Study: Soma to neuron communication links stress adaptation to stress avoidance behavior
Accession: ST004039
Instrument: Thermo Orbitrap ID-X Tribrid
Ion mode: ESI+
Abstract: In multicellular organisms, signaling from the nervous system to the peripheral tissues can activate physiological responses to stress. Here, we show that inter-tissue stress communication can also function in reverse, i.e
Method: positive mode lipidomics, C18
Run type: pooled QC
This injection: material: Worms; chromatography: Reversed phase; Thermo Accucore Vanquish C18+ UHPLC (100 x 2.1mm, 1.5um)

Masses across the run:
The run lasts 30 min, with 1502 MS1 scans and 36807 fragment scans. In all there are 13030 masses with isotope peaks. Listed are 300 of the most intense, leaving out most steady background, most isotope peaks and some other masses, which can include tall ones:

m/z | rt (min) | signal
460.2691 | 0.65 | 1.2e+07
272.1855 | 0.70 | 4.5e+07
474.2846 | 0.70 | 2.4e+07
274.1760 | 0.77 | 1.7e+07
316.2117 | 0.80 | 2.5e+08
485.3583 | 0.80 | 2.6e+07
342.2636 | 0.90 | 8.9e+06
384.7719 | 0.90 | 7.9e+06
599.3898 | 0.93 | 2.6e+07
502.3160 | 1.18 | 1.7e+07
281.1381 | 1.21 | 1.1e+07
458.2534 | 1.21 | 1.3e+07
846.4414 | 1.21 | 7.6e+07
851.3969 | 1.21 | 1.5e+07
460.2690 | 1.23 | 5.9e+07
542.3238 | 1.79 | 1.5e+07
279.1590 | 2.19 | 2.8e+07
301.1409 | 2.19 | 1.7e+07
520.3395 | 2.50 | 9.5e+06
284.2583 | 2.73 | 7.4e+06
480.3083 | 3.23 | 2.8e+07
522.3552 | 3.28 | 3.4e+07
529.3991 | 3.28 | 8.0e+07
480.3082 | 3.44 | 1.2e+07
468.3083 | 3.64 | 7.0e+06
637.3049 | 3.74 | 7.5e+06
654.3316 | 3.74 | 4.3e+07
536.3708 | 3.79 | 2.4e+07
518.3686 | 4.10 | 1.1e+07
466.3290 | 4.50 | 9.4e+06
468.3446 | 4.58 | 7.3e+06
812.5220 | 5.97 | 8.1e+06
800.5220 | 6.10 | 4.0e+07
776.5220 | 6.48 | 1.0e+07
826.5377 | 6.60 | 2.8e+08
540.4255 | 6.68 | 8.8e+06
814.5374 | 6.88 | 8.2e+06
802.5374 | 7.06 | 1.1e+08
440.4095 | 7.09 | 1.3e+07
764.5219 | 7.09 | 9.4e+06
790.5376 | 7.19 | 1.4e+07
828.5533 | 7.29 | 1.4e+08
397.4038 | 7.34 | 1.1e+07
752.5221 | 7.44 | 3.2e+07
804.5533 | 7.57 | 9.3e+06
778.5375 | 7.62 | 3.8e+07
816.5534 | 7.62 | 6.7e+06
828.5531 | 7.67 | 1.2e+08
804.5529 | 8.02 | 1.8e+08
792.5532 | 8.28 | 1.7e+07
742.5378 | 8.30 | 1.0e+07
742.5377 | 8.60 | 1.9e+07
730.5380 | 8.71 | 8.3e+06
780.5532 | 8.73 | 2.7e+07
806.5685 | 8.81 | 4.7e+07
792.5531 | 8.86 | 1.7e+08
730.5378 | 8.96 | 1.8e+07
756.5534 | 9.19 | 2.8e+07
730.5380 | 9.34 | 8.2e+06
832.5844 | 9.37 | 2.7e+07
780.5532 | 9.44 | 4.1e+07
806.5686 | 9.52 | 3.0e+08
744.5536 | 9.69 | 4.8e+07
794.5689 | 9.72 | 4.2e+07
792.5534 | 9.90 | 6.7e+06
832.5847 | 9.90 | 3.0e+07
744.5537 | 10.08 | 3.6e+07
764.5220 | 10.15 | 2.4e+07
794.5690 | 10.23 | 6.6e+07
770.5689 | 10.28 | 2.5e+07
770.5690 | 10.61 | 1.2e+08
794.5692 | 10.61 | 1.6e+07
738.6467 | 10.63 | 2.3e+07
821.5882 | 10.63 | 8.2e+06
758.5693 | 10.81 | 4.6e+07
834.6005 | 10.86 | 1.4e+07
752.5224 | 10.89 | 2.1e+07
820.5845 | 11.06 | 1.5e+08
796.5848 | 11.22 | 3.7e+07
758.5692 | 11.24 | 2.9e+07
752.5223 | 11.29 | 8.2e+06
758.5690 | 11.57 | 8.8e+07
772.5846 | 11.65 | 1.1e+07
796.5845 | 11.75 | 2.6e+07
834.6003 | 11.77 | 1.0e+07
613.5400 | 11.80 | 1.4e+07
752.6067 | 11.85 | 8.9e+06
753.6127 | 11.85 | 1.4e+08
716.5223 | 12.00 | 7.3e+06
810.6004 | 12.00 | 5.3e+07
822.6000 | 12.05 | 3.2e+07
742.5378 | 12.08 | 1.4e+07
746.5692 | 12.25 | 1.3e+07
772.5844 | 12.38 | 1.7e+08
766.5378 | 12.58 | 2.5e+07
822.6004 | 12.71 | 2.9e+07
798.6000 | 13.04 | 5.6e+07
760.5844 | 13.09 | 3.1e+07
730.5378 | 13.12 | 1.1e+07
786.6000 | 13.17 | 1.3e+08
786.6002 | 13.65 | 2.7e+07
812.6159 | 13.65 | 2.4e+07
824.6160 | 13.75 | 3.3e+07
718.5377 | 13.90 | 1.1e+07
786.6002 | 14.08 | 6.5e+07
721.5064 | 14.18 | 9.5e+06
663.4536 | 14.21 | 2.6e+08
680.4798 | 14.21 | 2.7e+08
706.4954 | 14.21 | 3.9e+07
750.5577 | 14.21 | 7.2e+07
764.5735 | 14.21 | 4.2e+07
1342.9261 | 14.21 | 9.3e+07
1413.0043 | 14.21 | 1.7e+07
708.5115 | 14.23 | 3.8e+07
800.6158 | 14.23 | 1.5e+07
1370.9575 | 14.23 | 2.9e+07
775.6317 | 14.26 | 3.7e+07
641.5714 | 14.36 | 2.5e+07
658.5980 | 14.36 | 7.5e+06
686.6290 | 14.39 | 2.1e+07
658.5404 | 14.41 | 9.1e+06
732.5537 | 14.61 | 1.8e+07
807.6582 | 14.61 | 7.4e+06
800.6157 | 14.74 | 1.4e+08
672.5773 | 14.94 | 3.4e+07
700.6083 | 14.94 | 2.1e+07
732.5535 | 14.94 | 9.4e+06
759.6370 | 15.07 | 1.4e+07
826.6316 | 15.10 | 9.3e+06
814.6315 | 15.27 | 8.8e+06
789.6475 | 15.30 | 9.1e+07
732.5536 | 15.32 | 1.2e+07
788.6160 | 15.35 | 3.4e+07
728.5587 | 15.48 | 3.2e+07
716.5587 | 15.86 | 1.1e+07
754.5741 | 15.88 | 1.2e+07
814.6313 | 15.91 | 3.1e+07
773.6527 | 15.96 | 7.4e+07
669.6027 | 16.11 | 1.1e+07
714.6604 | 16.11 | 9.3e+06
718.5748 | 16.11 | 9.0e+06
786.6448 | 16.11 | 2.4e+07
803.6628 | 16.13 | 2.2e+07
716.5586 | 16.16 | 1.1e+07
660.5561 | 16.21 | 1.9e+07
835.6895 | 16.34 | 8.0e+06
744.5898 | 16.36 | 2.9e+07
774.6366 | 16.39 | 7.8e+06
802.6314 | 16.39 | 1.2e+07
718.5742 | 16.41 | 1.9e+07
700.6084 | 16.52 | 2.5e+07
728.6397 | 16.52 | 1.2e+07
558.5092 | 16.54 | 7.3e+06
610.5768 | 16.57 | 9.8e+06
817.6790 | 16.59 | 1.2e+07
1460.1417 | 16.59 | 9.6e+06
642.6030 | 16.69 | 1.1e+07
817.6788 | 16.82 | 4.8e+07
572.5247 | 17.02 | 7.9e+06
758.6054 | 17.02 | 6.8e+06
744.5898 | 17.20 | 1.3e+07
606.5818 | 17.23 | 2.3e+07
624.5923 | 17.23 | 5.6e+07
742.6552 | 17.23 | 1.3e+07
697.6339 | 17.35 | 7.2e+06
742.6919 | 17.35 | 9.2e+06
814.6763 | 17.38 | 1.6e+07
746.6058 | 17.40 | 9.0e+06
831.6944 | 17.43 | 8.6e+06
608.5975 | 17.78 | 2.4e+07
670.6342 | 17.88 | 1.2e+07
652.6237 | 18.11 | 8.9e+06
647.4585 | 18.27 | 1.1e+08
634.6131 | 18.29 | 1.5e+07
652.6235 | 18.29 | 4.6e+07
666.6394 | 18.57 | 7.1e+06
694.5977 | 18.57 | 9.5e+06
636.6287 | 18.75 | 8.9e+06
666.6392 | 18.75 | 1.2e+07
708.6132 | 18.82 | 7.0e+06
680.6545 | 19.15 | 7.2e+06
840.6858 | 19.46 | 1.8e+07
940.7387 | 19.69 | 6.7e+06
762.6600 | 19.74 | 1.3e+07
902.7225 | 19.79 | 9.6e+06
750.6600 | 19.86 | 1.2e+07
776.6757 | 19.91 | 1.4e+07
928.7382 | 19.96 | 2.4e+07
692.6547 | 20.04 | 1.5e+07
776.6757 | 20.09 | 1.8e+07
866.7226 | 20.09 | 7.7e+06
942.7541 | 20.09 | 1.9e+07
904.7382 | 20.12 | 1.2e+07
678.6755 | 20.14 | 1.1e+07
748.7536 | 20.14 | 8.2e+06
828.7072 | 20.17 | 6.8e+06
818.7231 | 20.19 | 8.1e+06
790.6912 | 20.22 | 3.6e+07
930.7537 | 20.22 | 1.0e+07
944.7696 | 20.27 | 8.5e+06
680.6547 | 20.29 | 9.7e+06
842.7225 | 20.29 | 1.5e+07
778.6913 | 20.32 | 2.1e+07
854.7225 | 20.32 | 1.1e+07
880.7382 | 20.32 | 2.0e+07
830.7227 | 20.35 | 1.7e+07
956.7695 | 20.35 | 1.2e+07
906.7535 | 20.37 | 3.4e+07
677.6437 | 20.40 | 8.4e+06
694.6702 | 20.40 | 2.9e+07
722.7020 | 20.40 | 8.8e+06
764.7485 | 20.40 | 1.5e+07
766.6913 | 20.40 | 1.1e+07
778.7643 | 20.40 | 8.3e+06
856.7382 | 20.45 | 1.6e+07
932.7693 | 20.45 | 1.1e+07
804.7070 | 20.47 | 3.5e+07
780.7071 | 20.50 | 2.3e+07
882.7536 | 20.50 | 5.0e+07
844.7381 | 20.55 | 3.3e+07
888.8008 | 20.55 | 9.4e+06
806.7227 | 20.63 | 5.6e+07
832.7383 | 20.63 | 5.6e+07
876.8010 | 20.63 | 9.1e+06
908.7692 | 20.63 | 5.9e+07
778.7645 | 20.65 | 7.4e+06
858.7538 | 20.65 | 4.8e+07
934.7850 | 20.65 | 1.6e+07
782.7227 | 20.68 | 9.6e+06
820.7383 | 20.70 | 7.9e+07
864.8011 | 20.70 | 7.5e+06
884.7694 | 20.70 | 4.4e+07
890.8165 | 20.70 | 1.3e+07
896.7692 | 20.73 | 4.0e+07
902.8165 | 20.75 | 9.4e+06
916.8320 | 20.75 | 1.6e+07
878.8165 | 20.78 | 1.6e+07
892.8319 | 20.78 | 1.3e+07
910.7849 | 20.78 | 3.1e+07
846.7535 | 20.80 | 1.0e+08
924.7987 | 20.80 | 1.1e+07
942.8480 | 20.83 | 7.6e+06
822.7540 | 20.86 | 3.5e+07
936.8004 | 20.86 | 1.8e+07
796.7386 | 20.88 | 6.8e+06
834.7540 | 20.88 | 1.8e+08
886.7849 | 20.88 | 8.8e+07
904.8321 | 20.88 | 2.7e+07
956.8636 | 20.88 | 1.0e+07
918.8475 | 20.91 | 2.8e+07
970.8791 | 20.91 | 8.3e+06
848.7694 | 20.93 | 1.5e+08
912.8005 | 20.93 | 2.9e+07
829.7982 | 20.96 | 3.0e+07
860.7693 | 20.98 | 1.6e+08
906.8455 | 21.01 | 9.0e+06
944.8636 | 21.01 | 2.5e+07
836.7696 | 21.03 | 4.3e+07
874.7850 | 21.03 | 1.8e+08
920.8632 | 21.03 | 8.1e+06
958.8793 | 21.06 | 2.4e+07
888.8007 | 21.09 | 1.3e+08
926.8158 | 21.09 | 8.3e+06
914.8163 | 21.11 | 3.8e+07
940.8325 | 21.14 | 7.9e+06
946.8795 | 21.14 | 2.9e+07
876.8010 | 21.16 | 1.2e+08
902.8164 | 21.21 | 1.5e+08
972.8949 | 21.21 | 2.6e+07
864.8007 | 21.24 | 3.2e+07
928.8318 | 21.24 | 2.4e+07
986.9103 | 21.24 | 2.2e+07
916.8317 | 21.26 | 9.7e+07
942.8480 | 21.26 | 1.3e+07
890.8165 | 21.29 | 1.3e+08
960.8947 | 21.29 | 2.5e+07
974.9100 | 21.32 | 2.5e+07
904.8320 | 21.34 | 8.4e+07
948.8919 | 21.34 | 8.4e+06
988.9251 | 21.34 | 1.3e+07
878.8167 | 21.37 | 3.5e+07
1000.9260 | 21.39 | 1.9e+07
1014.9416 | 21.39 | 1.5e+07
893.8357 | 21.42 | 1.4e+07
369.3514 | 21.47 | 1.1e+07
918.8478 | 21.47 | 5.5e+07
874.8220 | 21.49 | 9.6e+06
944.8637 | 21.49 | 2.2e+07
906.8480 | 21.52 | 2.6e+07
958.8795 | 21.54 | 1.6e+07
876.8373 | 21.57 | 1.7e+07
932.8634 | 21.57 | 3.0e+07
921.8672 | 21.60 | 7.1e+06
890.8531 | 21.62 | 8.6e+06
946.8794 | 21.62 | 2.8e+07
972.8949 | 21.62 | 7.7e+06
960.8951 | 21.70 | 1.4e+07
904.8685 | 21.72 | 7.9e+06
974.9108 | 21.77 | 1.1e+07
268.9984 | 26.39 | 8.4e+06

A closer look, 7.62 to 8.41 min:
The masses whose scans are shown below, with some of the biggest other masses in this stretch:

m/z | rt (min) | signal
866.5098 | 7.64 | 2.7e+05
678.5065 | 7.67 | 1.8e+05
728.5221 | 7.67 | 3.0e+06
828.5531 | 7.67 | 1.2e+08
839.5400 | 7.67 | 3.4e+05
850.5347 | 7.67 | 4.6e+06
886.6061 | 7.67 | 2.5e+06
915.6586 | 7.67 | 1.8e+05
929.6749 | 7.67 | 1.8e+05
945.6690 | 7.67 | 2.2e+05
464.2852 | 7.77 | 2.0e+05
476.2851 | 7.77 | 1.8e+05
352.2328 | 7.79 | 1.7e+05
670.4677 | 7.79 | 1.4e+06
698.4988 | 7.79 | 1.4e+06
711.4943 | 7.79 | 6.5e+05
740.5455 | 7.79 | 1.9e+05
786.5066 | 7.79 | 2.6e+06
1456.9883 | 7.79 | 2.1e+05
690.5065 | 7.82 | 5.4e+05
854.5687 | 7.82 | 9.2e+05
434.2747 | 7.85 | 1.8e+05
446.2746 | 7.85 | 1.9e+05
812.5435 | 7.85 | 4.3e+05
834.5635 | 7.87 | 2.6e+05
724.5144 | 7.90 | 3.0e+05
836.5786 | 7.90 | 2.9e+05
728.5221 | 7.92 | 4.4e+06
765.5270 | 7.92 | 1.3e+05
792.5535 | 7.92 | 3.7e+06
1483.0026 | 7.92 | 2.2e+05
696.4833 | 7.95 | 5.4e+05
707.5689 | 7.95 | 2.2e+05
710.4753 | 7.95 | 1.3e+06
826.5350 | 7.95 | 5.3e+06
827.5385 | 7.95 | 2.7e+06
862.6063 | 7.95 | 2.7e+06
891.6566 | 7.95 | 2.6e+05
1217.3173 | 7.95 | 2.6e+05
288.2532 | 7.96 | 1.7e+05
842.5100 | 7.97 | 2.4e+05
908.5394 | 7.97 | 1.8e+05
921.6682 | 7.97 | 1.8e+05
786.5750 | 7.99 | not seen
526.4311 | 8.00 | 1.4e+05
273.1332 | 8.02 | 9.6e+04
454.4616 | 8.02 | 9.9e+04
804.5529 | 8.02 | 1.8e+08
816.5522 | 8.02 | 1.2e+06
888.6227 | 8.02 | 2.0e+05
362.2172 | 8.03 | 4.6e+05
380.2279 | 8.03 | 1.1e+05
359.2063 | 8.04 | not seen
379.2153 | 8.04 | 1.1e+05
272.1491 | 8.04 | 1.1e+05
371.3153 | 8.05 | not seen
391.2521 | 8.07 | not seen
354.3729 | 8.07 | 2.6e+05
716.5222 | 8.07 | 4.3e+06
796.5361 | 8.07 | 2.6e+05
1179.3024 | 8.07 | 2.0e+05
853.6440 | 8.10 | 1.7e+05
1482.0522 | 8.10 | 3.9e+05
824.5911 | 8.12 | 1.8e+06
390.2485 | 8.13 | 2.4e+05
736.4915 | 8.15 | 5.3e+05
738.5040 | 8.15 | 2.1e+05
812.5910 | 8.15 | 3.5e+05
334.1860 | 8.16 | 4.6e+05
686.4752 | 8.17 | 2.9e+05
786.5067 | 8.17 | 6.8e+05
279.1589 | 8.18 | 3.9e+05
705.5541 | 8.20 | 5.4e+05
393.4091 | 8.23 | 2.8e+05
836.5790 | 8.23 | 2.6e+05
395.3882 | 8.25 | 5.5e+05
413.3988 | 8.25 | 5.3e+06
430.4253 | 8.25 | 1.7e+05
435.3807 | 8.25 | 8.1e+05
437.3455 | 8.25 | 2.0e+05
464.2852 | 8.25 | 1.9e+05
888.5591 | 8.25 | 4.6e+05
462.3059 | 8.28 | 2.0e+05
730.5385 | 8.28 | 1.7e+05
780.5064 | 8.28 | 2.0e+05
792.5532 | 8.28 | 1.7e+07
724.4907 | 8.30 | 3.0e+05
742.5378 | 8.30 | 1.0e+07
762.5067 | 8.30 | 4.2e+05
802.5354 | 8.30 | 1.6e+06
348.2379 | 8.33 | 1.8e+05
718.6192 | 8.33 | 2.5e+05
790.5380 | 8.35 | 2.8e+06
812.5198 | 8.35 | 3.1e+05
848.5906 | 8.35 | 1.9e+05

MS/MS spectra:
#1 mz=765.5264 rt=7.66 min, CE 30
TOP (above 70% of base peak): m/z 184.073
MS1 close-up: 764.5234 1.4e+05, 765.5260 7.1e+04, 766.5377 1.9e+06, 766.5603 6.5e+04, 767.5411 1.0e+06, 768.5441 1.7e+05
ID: Best ion formula, uncertain: C43H75NO8P+.

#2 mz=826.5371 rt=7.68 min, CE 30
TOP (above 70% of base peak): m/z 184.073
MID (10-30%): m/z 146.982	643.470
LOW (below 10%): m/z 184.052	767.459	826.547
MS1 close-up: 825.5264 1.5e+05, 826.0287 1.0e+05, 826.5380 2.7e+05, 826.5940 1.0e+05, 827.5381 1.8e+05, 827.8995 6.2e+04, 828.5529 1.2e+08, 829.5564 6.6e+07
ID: Composition C46H78NNaO8P+; not identified further. (p = 0.97). Class: Glycerophospholipids. This scan alone may not settle the call.
Fragment ions: 767.459 C43H69NaO8P+ (C3H9N lost) | 146.982 C2H5NaO4P+

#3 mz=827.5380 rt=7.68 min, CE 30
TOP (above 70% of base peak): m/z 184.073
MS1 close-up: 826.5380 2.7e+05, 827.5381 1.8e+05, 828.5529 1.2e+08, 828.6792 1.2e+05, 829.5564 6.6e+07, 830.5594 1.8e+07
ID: Composition C46H78NNaO8P+; not identified further. (p = 0.96) Class: Glycerophospholipids. What was isolated is the M+1 isotope of that ion.

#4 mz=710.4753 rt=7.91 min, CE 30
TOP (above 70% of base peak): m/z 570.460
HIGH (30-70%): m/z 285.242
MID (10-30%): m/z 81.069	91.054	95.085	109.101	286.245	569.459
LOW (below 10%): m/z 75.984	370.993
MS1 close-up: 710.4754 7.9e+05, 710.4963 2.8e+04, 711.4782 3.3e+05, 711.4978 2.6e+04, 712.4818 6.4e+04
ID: Composition C39H69NO8P+; not identified further.

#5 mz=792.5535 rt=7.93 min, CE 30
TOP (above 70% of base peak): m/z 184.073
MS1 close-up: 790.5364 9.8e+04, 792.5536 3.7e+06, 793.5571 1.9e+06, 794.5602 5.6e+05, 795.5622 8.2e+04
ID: Best ion formula, uncertain: C45H79NO8P+.
Fragment ions: 184.073 C5H15NO4P+

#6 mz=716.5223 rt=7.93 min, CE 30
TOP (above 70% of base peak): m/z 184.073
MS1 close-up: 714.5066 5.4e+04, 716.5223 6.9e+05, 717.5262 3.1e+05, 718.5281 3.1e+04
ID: Ion C39H75NO8P+, likely [M+H]+ of C39H74NO8P; structure open. (p = 0.97). Class: Glycerophospholipids.
Fragment ions: 184.073 C5H15NO4P+

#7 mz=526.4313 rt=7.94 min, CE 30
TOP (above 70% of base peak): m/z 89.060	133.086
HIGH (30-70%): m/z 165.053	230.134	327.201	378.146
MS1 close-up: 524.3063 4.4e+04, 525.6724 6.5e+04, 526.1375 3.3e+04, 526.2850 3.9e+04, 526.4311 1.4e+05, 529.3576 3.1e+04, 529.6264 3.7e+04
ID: Ion C27H60NO8+, likely [M+NH4]+ of C27H56O8; structure open. (p = 0.94). Class: Organooxygen compounds.
Fragment ions: 327.201 C14H31O8+ (C13H29N lost)

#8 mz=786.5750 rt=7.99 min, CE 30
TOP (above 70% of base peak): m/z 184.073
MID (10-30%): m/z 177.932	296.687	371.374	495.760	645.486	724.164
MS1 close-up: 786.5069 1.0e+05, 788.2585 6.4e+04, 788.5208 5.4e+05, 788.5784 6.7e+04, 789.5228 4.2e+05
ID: Best ion formula, uncertain: C42H81N3O8P+. Another ion of the same compound would help confirm this. (p = 0.65).
Fragment ions: 645.486 C39H68NO4P+• | 184.073 C5H15NO4P+

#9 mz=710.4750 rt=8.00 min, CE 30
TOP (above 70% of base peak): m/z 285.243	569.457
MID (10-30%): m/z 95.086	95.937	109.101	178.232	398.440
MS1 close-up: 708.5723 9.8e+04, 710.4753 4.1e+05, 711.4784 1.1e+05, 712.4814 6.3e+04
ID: Fragments are those of a phosphatidylethanolamine. Mass fits PE 34:5, C39H68NO8P, as [M+H]+. Only the total of carbons and double bonds is known.
Fragment ions: 569.457 C37H61O4+ (C2H8NO4P lost) | 285.243 C17H33O3+ | 109.101 C8H13+ | 95.086 C7H11+

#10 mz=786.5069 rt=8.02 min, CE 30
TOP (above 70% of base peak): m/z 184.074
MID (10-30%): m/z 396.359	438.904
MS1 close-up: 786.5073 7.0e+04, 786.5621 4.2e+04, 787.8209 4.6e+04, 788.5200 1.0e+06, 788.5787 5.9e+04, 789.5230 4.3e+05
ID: Composition C45H73NO8P+; not identified further. (p = 0.93) Class: Glycerophospholipids. This scan alone may not settle the call.

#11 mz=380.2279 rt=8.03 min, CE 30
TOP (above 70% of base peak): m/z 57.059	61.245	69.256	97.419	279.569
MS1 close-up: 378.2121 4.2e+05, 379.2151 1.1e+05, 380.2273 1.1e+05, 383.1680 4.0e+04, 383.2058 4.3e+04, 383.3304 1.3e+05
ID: Best ion formula, uncertain: C17H34NO8+. Another ion of the same compound would help confirm this. Much of the strong signal is not assigned to this ion.

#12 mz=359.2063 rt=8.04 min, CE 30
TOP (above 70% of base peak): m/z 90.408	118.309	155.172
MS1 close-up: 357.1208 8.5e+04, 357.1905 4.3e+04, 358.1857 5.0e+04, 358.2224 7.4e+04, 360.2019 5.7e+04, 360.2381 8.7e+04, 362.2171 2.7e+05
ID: Best ion formula, uncertain: C18H31O7+. Another ion of the same compound would help confirm this. Much of the strong signal is not assigned to this ion.

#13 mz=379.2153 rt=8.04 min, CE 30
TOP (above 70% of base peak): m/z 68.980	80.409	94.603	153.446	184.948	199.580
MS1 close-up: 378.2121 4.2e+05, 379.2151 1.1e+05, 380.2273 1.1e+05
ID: Best ion formula, uncertain: C17H32NO8+. What was isolated is the M+1 isotope of that ion.

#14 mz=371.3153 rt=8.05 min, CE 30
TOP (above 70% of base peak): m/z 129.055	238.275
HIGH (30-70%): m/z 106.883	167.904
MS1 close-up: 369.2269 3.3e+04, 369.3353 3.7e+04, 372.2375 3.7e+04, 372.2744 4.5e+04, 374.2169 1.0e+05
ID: Best ion formula, uncertain: C22H43O4+. Much of the strong signal is not assigned to this ion.

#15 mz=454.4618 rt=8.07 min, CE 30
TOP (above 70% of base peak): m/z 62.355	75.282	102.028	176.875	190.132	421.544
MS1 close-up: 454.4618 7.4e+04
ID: Best ion formula, uncertain: C29H60NO2+. This scan alone may not settle the call. Much of the strong signal is not assigned to this ion.

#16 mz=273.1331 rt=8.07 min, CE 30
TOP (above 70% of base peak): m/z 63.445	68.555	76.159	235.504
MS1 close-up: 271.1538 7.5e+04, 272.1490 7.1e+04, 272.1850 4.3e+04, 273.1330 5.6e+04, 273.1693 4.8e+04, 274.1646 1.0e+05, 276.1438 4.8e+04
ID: Best ion formula, uncertain: C13H21O6+. Another ion of the same compound would help confirm this. Much of the strong signal is not assigned to this ion.

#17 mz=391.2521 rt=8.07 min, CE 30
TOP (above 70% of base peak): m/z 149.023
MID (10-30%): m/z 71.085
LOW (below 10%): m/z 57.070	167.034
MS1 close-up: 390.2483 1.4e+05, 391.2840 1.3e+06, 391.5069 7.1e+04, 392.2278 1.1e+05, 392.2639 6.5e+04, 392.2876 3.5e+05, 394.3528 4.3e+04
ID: By mass alone: 71.085 C5H11+, 57.070 C4H9+.

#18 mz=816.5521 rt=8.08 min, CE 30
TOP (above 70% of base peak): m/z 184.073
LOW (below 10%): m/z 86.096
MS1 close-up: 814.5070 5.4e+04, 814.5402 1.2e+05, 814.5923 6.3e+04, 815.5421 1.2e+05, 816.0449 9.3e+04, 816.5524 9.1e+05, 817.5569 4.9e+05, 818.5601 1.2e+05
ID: Best ion formula, uncertain: C47H79NO8P+.
Fragment ions: 184.073 C5H15NO4P+ | 86.096 C5H12N+

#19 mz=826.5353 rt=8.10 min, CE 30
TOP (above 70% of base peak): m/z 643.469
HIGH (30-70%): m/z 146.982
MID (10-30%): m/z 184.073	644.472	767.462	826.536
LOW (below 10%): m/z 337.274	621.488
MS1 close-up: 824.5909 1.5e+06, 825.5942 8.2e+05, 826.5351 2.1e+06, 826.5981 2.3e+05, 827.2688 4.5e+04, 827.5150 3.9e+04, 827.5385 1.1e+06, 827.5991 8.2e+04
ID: Ion C46H78NNaO8P+, likely [M+Na]+ of C46H78NO8P; structure open. (p = 0.99). Class: Glycerophospholipids.
Fragment ions: 826.536 C46H78NNaO8P+ (precursor) | 767.462 C43H69NaO8P+ (C3H9N lost) | 621.488 C41H65O4+ | 337.274 C21H37O3+ | 146.982 C2H5NaO4P+

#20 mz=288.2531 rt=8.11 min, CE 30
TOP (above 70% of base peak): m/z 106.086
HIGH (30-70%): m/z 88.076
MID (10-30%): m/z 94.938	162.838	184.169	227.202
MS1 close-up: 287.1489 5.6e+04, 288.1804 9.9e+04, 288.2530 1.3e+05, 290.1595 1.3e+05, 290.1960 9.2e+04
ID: Lauryl diethanolamide, CCCCCCCCCCCC(=O)N(CCO)CCO or a close isomer (C16H33NO3, [M+H]+). (p = 0.96). Class: Fatty Acyls.
Ranked candidates for C16H33NO3 [M+H]+: Lauryl diethanolamide, CCCCCCCCCCCC(=O)N(CCO)CCO 15% | something else 85%
Fragment ions: 184.169 C11H22NO+ (C5H12O2 lost) | 106.086 C4H12NO2+ (C12H22O lost) | 88.076 C4H10NO+

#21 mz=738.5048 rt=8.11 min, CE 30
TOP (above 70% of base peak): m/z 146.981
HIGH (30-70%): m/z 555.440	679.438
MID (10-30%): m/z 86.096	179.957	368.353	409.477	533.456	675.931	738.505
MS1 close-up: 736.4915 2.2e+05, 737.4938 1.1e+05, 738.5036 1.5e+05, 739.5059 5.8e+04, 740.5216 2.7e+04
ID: Best ion formula, uncertain: C39H74NNaO8P+.
Fragment ions: 738.505 C39H74NNaO8P+ (precursor) | 555.440 C36H59O4+ | 533.456 C34H61O4+ | 409.477 C29H61+ | 146.981 C2H5NaO4P+ | 86.096 C5H12N+

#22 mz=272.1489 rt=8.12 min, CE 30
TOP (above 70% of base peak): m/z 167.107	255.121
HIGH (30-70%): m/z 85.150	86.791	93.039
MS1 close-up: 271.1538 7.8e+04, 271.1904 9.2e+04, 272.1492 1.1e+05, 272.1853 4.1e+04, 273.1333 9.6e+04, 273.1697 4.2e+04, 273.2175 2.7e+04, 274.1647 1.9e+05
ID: Composition C13H22NO5+; not identified further. This scan alone may not settle the call. Much of the strong signal is not assigned to this ion.

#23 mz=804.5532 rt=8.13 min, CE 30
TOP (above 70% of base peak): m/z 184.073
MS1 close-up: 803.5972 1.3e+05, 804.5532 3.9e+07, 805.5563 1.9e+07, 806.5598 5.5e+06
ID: Elutes with scan 19, and the two masses fit one molecule, C46H78NO8P, as [M+Na]+ there and [M+H]+ here. [M+H]+ of PC 38:7, C46H78NO8P. (p = 1.00).
Fragment ions: 184.073 C5H15NO4P+

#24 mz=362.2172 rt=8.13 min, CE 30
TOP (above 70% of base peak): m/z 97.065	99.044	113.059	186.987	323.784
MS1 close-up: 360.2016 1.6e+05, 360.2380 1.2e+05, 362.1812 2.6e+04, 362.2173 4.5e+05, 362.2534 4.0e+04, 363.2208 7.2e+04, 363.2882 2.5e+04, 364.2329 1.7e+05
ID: Composition C17H32NO7+; not identified further. (p = 0.91).
Ranked candidates for C17H28O7 [M+NH4]+: [6-oxo-6-(2-prop-2-enoyloxyethoxy)hexyl] 6-hydroxyhexanoate, C=CC(=O)OCCOC(=O)CCCCCOC(=O)CCCCCO 18% | something else 82%
Fragment ions: 113.059 C6H9O2+ | 99.044 C5H7O2+ | 97.065 C6H9O+

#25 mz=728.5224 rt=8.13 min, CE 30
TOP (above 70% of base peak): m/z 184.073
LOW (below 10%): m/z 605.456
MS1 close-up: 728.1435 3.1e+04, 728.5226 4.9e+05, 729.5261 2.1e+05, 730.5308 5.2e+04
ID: Fragments are those of a phosphatidylcholine. Mass fits PC 32:3, C40H74NO8P, as [M+H]+.
Fragment ions: 184.073 C5H15NO4P+

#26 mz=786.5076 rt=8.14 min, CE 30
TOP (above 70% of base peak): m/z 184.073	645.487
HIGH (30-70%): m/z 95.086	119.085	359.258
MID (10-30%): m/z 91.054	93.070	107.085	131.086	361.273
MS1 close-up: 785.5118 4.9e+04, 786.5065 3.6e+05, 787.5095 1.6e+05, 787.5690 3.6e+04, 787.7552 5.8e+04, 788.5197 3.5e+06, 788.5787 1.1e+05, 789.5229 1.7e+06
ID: Composition C45H73NO8P+; not identified further. (p = 1.00). Class: Glycerophospholipids.
Fragment ions: 645.487 C43H65O4+ (C2H8NO4P lost) | 361.273 C23H37O3+ | 359.258 C23H35O3+ | 184.073 C5H15NO4P+ | 131.086 C10H11+ | 119.085 C9H11+ | 107.085 C8H11+ | 95.086 C7H11+ | 93.070 C7H9+ | 91.054 C7H7+

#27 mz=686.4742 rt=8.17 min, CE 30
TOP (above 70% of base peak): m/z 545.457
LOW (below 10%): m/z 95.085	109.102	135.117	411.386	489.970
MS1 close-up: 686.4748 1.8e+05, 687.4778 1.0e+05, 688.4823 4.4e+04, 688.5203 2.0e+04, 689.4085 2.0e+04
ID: Fragments are those of a phosphatidylethanolamine. Mass fits PE 32:3, C37H68NO8P, as [M+H]+.
Fragment ions: 545.457 C35H61O4+ (C2H8NO4P lost) | 135.117 C10H15+ | 109.102 C8H13+ | 95.085 C7H11+

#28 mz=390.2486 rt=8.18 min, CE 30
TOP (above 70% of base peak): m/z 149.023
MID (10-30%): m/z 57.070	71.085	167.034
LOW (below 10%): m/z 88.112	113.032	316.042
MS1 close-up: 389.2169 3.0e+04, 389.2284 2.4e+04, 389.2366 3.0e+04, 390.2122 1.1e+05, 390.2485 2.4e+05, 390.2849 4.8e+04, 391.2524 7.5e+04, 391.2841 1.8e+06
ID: By mass alone: 88.112 C5H14N+, 71.085 C5H11+, 57.070 C4H9+.

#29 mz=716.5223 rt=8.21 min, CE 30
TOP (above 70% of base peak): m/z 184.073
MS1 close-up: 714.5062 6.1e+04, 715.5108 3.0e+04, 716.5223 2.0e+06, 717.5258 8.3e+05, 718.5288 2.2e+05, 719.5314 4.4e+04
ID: Ion C39H75NO8P+, likely [M+H]+ of C39H74NO8P; structure open. (p = 0.97). Class: Glycerophospholipids.
Fragment ions: 184.073 C5H15NO4P+

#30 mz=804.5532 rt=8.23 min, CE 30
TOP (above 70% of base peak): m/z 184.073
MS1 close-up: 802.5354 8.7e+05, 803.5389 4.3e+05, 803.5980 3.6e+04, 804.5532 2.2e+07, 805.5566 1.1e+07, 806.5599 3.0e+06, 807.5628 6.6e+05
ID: Elutes with scan 19, and the two masses fit one molecule, C46H78NO8P, as [M+Na]+ there and [M+H]+ here. [M+H]+ of PC 38:7, C46H78NO8P. (p = 1.00).
Fragment ions: 184.073 C5H15NO4P+

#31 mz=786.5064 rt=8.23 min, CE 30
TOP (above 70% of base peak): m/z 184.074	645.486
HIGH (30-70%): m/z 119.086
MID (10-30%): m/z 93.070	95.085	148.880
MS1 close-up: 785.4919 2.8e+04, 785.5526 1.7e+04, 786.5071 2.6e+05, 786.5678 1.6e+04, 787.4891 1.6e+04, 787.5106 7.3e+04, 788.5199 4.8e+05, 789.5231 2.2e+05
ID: Composition C45H73NO8P+; not identified further. (p = 0.95). Class: Glycerophospholipids.
Fragment ions: 645.486 C43H65O4+ (C2H8NO4P lost) | 184.074 C5H15NO4P+ | 119.086 C9H11+ | 95.085 C7H11+ | 93.070 C7H9+

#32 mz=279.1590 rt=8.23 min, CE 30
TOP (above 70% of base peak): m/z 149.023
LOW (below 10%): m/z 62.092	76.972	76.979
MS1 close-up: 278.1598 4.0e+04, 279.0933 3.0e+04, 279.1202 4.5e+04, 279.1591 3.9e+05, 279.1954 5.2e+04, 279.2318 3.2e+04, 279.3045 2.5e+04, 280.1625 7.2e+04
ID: Composition C16H23O4+; not identified further. (p = 0.95). Class: Benzene and substituted derivatives.
Ranked candidates for C16H22O4 [M+H]+: Diisobutyl phthalate, CC(C)COC(=O)c1ccccc1C(=O)OCC(C)C 26% | Dibutyl phthalate, CCCCOC(=O)c1ccccc1C(=O)OCCCC 6% | Octyl hydrogen phthalate, CCCCCCCCOC(=O)c1ccccc1C(=O)O 5% | something else 63%
Fragment ions: 149.023 C8H5O3+ (C8H18O lost)

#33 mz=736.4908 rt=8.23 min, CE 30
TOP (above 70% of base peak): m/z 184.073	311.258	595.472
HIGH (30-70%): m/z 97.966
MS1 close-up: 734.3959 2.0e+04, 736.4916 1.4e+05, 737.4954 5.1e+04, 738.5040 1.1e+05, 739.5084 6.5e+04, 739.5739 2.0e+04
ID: Composition C41H71NO8P+; not identified further. (p = 0.98). Class: Glycerophospholipids.
Fragment ions: 595.472 C39H63O4+ (C2H8NO4P lost) | 311.258 C19H35O3+ | 184.073 C5H15NO4P+

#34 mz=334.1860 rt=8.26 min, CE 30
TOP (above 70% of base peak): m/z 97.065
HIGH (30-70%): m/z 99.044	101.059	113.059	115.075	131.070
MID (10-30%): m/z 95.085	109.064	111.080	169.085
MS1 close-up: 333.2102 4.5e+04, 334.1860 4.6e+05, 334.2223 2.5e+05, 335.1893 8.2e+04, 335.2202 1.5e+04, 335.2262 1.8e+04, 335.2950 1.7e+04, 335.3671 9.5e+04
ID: Composition C15H28NO7+; not identified further. (p = 0.98).
Fragment ions: 169.085 C9H13O3+ (C6H15NO4 lost) | 131.070 C6H11O3+ | 115.075 C6H11O2+ | 113.059 C6H9O2+ | 111.080 C7H11O+ | 109.064 C7H9O+ | 101.059 C5H9O2+ | 99.044 C5H7O2+ | 97.065 C6H9O+ | 95.085 C7H11+

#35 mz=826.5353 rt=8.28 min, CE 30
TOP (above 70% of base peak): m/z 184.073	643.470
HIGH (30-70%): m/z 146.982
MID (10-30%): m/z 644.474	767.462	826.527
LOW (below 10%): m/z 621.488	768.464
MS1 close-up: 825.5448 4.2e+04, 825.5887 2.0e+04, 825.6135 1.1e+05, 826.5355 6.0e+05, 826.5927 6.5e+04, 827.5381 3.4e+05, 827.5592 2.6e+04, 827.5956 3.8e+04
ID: Ion C46H78NNaO8P+, likely [M+Na]+ of C46H78NO8P; structure open. (p = 0.98). Class: Glycerophospholipids.
Fragment ions: 826.527 C46H78NNaO8P+ (precursor) | 767.462 C43H69NaO8P+ (C3H9N lost) | 621.488 C41H65O4+ | 146.982 C2H5NaO4P+

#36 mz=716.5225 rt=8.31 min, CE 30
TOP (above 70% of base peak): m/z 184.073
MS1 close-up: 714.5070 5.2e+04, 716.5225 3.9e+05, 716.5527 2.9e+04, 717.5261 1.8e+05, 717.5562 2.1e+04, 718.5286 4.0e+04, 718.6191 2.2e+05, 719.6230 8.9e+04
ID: Composition C39H75NO8P+; not identified further. (p = 0.97). Class: Glycerophospholipids.
Fragment ions: 184.073 C5H15NO4P+

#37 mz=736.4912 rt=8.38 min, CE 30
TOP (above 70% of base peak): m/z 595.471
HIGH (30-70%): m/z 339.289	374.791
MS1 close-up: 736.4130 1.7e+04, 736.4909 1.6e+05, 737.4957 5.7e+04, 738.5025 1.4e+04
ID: Best ion formula, uncertain: C41H71NO8P+. (p = 0.89). Class: Glycerophospholipids.
Fragment ions: 595.471 C39H63O4+ (C2H8NO4P lost) | 339.289 C21H39O3+

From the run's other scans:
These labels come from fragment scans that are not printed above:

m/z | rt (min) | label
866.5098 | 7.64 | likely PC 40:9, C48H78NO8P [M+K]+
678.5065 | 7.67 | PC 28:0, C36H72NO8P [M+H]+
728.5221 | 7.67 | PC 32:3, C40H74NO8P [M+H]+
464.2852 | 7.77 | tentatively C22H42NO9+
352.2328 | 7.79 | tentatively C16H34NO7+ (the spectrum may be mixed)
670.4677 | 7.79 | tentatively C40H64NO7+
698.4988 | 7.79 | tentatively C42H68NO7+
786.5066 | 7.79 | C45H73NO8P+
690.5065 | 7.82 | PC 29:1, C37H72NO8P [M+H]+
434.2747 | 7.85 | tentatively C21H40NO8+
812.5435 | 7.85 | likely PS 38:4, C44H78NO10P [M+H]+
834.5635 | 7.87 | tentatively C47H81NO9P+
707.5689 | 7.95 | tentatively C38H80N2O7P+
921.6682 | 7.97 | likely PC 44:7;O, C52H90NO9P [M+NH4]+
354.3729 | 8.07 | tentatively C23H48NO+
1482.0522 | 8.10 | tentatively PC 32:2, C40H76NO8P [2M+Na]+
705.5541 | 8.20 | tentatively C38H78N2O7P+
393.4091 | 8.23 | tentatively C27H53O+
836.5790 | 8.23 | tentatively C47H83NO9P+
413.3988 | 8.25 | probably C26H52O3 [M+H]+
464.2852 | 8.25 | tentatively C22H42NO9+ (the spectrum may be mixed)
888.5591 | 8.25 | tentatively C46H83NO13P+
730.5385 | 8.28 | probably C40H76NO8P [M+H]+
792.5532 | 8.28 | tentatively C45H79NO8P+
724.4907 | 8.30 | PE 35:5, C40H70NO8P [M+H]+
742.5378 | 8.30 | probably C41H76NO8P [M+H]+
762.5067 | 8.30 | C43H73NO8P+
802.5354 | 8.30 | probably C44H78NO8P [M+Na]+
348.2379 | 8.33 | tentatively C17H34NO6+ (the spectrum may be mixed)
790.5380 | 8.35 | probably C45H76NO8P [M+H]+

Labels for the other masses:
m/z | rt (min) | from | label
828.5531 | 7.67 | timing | probably [M+H]+ of the molecule that gives 866.5098 (likely PC 40:9)
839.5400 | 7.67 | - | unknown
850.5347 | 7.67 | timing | probably [M+Na]+ of the molecule that gives 866.5098 (likely PC 40:9)
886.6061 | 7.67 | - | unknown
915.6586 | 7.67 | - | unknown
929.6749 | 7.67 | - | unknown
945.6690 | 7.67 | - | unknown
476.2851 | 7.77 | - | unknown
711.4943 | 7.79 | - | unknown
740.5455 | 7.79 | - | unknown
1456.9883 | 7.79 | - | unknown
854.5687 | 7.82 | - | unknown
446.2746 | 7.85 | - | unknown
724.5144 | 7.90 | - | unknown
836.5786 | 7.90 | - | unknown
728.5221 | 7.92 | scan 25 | PC 32:3, C40H74NO8P [M+H]+
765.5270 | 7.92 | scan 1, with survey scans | probably an isotope peak of 764.5229
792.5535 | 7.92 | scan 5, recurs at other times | tentatively C45H79NO8P+ (perhaps background, or a peak's tail)
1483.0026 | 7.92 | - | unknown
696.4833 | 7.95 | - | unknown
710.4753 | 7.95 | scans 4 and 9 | PE 34:5, C39H68NO8P [M+H]+
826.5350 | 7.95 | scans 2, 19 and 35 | probably C46H78NO8P [M+Na]+
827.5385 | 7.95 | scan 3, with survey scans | probably an isotope peak of 826.5350
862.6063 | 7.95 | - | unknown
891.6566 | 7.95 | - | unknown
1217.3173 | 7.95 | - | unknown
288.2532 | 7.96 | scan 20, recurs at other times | Lauryl diethanolamide or an isomer, C16H33NO3 [M+H]+, usually a lab contaminant (perhaps background, or a peak's tail)
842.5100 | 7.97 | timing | probably [M+K]+ of the molecule that gives 804.5529 (PC 38:7)
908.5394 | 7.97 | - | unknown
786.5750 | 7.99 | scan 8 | tentatively C42H81N3O8P+ (not in the survey scan, so doubtful)
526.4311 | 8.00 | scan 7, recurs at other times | probably C27H56O8 [M+NH4]+ (perhaps background, or a peak's tail)
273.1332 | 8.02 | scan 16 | tentatively C13H21O6+ (the spectrum may be mixed)
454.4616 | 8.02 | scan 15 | tentatively C29H60NO2+ (the spectrum may be mixed)
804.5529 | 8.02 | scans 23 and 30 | PC 38:7, C46H78NO8P [M+H]+
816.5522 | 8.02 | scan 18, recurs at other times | tentatively C47H79NO8P+ (perhaps background, or a peak's tail)
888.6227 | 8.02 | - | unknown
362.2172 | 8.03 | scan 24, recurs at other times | C17H32NO7+ (perhaps background, or a peak's tail)
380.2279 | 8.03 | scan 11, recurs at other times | tentatively C17H34NO8+ (the spectrum may be mixed) (perhaps background, or a peak's tail)
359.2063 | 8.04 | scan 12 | tentatively C18H31O7+ (the spectrum may be mixed) (not in the survey scan, so doubtful)
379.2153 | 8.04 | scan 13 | perhaps an isotope peak of C17H32NO8+
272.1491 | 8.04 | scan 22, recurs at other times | probably C13H22NO5+ (the spectrum may be mixed) (perhaps background, or a peak's tail)
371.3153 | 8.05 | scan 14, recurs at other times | tentatively C22H43O4+ (the spectrum may be mixed) (not in the survey scan, so doubtful) (perhaps background, or a peak's tail)
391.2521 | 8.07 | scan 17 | unknown
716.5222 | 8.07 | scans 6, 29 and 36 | probably C39H74NO8P [M+H]+
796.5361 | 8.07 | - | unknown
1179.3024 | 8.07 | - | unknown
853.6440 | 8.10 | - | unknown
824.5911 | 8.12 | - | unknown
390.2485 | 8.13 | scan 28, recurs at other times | unknown (perhaps background, or a peak's tail)
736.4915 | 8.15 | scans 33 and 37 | C41H71NO8P+
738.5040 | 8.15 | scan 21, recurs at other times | tentatively C39H74NNaO8P+ (perhaps background, or a peak's tail)
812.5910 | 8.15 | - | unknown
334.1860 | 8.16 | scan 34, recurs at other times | C15H28NO7+ (perhaps background, or a peak's tail)
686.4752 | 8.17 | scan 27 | PE 32:3, C37H68NO8P [M+H]+
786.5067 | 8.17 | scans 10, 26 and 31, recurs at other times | probably C45H73NO8P+ (perhaps background, or a peak's tail)
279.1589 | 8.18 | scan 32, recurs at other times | C16H23O4+ (perhaps background, or a peak's tail)
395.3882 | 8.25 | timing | probably [M+H-H2O]+ of the molecule that gives 413.3988 (C26H52O3)
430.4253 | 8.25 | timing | probably [M+NH4]+ of the molecule that gives 413.3988 (C26H52O3)
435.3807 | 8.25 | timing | probably [M+Na]+ of the molecule that gives 413.3988 (C26H52O3)
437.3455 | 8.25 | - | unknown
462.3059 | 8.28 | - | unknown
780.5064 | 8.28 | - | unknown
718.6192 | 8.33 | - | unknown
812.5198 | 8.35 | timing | probably [M+Na]+ of the molecule that gives 790.5380 (C45H76NO8P)
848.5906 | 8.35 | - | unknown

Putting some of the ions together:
- At 7.64 min, 3 masses probably come from one molecule, likely PC 40:9 (C48H78NO8P): 866.5098 [M+K]+, 828.5531 [M+H]+ and 850.5347 [M+Na]+.
- At 8.02 min, 2 masses probably come from one molecule, PC 38:7 (C46H78NO8P): 804.5529 [M+H]+ and 842.5100 [M+K]+.
- At 8.25 min, 4 masses probably come from one molecule, C26H52O3: 413.3988 [M+H]+, 435.3807 [M+Na]+, 430.4253 [M+NH4]+ and 395.3882 [M+H-H2O]+.
- At 8.35 min, 2 masses probably come from one molecule, C45H76NO8P: 790.5380 [M+H]+ and 812.5198 [M+Na]+.